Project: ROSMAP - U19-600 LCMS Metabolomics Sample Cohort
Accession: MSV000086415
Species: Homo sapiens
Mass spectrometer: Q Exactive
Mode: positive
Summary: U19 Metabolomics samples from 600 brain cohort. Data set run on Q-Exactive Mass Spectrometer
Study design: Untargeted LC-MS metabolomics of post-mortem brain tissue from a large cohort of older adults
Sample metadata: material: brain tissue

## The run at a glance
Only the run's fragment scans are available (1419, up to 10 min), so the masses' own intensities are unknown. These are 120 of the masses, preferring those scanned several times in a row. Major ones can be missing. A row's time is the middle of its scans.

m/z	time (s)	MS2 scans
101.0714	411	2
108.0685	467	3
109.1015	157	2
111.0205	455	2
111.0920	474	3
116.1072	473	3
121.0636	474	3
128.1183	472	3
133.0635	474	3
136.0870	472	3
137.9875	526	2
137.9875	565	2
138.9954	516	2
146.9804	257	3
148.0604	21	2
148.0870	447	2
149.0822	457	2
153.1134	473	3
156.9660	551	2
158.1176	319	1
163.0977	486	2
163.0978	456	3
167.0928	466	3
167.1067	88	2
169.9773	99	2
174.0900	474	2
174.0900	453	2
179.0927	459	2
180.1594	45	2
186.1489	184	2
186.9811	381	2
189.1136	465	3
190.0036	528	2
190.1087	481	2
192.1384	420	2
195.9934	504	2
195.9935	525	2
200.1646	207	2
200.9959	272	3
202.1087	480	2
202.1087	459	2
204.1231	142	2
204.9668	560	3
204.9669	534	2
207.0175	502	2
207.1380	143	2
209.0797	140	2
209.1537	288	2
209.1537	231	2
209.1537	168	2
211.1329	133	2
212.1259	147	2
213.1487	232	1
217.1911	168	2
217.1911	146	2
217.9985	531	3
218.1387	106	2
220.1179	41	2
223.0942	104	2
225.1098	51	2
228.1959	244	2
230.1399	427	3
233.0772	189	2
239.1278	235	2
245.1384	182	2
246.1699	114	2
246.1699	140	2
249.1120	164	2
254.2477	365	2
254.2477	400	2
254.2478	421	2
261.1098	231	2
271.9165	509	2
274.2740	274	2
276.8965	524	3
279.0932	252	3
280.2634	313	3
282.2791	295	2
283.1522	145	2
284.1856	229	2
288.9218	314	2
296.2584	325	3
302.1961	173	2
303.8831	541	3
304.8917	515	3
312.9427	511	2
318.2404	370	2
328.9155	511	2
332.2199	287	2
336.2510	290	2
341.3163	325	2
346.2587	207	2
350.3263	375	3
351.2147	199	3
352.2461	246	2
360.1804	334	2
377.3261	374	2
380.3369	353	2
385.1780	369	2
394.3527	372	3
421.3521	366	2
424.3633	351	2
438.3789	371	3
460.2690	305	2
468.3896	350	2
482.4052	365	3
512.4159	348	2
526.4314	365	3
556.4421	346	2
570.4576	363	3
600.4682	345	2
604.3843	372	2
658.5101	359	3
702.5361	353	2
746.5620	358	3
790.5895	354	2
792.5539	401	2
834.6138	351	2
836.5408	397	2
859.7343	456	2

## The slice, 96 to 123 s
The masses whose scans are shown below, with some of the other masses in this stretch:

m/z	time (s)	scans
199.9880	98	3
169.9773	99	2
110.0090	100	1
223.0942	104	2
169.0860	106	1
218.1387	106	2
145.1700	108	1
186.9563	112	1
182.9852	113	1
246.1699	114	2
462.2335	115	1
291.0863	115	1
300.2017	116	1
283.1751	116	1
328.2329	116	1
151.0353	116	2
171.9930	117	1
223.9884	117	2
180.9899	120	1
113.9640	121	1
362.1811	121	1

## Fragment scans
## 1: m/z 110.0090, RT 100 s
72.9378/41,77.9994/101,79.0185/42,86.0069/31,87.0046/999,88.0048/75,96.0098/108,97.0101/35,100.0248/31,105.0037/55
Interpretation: Probably not a sample metabolite as such: magnesium adduct ion, MgC3H4NO2+.

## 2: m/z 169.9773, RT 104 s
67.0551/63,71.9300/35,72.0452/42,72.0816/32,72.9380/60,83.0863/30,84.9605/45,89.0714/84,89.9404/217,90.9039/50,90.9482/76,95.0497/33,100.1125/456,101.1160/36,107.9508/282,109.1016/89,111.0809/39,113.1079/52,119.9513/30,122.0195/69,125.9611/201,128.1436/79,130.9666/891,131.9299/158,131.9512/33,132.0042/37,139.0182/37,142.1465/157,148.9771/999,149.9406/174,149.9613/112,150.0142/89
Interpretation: Probably not a sample metabolite as such: iron adduct ion, FeC4H6N2O2+.

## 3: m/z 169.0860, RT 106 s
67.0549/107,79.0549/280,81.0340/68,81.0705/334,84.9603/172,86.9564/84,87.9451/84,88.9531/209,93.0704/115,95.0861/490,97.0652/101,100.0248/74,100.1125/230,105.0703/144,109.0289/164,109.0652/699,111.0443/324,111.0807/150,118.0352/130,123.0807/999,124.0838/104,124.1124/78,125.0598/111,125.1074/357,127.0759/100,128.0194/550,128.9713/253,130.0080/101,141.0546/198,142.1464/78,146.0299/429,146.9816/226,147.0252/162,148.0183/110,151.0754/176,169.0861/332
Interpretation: Ion C9H13O3+, likely [M+H]+ of C9H12O3; structure open.
Assigned peaks:
  169.0861: precursor
  151.0754: C9H11O2+ (H2O lost)
  141.0546: C7H9O3+ (C2H4 lost)
  127.0759: C7H11O2+ (C2H2O lost)
  125.0598: C7H9O2+ (C2H4O lost)
  123.0807: C8H11O+ (CH2O2 lost)
  111.0807: C7H11O+ (C2H2O2 lost)
  111.0443: C6H7O2+ (C3H6O lost)
  109.0652: C7H9O+ (C2H4O2 lost)
  109.0289: C6H5O2+ (C3H8O lost)
  105.0703: C8H9+ (CH2O2 + H2O lost)
  97.0652: C6H9O+ (C3H4O2 lost)
  95.0861: C7H11+ (C2H2O3 lost)
  93.0704: C7H9+ (C2H4O3 lost)
  81.0705: C6H9+ (C3H4O3 lost)
  81.0340: C5H5O+ (C4H8O2 lost)
  79.0549: C6H7+ (C3H6O3 lost)
  67.0549: C5H7+

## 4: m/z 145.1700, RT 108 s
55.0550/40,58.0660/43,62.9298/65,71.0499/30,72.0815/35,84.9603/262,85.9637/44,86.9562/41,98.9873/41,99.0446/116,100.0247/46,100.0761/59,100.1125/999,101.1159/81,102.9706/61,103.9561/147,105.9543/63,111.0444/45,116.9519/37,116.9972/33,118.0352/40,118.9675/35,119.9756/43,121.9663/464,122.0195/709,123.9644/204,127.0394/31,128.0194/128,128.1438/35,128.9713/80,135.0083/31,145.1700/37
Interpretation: Ion C8H21N2+, likely [M+H]+ of C8H20N2; structure open. Some main peaks are unassigned, so the spectrum may be mixed.

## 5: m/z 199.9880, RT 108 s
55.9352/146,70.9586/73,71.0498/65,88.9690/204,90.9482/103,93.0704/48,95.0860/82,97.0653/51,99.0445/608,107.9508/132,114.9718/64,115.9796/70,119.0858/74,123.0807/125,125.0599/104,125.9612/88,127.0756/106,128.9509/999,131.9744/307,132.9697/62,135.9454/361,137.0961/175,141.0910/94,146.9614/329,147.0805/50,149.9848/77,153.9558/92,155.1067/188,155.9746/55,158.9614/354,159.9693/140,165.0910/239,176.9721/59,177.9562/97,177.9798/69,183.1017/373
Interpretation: Probably not a sample metabolite as such: iron adduct ion, FeC5H8N2O3+.

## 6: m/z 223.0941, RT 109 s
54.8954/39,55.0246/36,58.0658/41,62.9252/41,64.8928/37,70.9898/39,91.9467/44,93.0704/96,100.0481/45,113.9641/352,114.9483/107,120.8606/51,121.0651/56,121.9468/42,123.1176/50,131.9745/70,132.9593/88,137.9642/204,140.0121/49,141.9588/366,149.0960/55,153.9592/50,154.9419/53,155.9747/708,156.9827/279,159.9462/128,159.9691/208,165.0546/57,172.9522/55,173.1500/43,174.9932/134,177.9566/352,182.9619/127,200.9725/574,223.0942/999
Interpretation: Composition C10H16NaO4+; not identified further. Another ion of the same compound would help confirm this. Some main peaks are unassigned, so the spectrum may be mixed.

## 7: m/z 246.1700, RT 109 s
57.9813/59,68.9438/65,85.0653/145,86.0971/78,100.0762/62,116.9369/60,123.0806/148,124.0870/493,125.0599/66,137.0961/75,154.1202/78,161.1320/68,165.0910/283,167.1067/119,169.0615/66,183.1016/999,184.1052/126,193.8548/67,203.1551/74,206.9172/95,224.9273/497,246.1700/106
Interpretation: Ion C12H24NO4+, likely [M+NH4]+ of C12H20O4; structure open.
Assigned peaks:
  246.1700: precursor
  183.1016: C10H15O3+
  167.1067: C10H15O2+
  165.0910: C10H13O2+
  137.0961: C9H13O+
  125.0599: C7H9O2+
  123.0806: C8H11O+
  85.0653: C5H9O+

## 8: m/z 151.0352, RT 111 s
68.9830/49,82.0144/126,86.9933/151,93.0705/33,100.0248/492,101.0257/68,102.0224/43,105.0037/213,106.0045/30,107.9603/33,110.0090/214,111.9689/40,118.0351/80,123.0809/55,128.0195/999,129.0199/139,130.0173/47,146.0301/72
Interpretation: Probably not a sample metabolite as such: magnesium adduct ion, MgC5H7N2O2+.

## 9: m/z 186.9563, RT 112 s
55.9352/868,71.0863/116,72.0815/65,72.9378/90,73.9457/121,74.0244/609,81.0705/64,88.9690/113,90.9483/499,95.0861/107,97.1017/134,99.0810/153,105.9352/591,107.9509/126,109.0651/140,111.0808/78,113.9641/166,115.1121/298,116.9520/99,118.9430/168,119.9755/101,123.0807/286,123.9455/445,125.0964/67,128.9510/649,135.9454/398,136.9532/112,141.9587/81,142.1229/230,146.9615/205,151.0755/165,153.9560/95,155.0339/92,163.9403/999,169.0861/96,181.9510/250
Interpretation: Likely inorganic or metal-containing ion.

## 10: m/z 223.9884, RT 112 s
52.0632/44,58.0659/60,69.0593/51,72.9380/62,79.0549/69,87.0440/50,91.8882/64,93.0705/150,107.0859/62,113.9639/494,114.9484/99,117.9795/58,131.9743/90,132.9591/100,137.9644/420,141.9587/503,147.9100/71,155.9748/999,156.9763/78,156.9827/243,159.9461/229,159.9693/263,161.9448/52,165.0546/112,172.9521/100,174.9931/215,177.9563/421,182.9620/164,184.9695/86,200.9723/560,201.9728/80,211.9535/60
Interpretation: Likely inorganic or metal-containing ion.

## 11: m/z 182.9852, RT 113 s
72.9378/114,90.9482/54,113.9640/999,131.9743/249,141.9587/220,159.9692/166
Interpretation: Likely inorganic or metal-containing ion.

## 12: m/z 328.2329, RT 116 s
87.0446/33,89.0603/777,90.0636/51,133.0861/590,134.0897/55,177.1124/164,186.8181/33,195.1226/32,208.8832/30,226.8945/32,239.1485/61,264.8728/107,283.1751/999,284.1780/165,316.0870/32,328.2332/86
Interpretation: [M+NH4]+ of C14H30O7; best candidate, uncertain: CCOCCOCCOCCOCCOCCOCCO. Class: Organooxygen compounds.
Ranked candidates for C14H30O7 [M+NH4]+:
  CCOCCOCCOCCOCCOCCOCCO, p=61%
  not listed, p=39%
Assigned peaks:
  328.2332: precursor
  283.1751: C12H27O7+ (C2H7N lost)
  177.1124: C8H17O4+
  133.0861: C6H13O3+
  89.0603: C4H9O2+

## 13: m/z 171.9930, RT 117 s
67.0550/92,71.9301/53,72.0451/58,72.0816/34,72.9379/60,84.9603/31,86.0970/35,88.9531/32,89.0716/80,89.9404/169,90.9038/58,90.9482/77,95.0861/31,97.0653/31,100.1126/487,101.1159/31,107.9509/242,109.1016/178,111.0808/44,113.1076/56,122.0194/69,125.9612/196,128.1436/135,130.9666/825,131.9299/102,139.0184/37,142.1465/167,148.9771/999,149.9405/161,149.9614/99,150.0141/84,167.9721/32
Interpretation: Likely inorganic or metal-containing ion.

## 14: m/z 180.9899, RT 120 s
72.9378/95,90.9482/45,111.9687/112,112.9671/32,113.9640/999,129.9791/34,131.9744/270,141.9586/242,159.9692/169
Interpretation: Likely inorganic or metal-containing ion.

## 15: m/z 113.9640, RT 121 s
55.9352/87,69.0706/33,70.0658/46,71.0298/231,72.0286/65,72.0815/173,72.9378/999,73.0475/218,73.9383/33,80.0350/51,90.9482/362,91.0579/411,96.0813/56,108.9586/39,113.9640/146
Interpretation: Probably not a sample metabolite as such: iron adduct ion, FeC2H4NO+.

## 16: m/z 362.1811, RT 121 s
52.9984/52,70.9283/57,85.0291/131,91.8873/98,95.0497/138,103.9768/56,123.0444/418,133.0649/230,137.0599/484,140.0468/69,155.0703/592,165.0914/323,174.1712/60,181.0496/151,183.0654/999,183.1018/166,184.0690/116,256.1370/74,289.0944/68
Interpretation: Ion C16H28NO8+, likely [M+NH4]+ of C16H24O8; structure open.
Assigned peaks:
  183.1018: C10H15O3+
  183.0654: C9H11O4+
  181.0496: C9H9O4+
  165.0914: C10H13O2+
  155.0703: C8H11O3+
  137.0599: C8H9O2+
  133.0649: C9H9O+
  123.0444: C7H7O2+
  95.0497: C6H7O+
  85.0291: C4H5O2+

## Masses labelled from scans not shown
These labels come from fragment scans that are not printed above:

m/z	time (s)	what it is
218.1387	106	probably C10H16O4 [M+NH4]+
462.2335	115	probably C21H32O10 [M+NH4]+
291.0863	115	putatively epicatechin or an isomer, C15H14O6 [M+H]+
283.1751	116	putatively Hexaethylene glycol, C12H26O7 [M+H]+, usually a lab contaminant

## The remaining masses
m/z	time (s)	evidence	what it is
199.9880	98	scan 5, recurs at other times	probably an iron adduct ion (perhaps background, or a peak's tail)
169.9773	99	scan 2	probably an iron adduct ion
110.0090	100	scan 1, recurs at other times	probably a magnesium adduct ion (perhaps background, or a peak's tail)
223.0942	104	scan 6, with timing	probably [M+Na]+ of the molecule that gives 218.1387 (C10H16O4)
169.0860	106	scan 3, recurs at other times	probably C9H12O3 [M+H]+ (perhaps background, or a peak's tail)
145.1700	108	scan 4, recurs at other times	probably C8H20N2 [M+H]+ (the spectrum may be mixed) (perhaps background, or a peak's tail)
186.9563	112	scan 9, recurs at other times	probably an inorganic or metal-containing ion (perhaps background, or a peak's tail)
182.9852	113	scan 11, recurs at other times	probably an inorganic or metal-containing ion (perhaps background, or a peak's tail)
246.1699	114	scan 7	probably C12H20O4 [M+NH4]+
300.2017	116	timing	probably [M+NH4]+ of the molecule that gives 283.1751 (putatively Hexaethylene glycol), usually a lab contaminant
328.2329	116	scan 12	tentatively CCOCCOCCOCCOCCOCCOCCO, C14H30O7 [M+NH4]+, usually a lab contaminant
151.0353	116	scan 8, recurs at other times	probably a magnesium adduct ion (perhaps background, or a peak's tail)
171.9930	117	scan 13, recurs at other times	probably an inorganic or metal-containing ion (perhaps background, or a peak's tail)
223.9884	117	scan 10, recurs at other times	probably an inorganic or metal-containing ion (perhaps background, or a peak's tail)
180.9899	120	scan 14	probably an inorganic or metal-containing ion
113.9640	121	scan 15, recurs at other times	probably an iron adduct ion (perhaps background, or a peak's tail)
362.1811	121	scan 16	probably C16H24O8 [M+NH4]+

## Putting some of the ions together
- At 106 s, 2 masses probably come from one molecule, C10H16O4: 218.1387 [M+NH4]+ and 223.0942 [M+Na]+.
- At 116 s, 2 masses probably come from one molecule, putatively Hexaethylene glycol (C12H26O7), usually a lab contaminant: 283.1751 [M+H]+ and 300.2017 [M+NH4]+.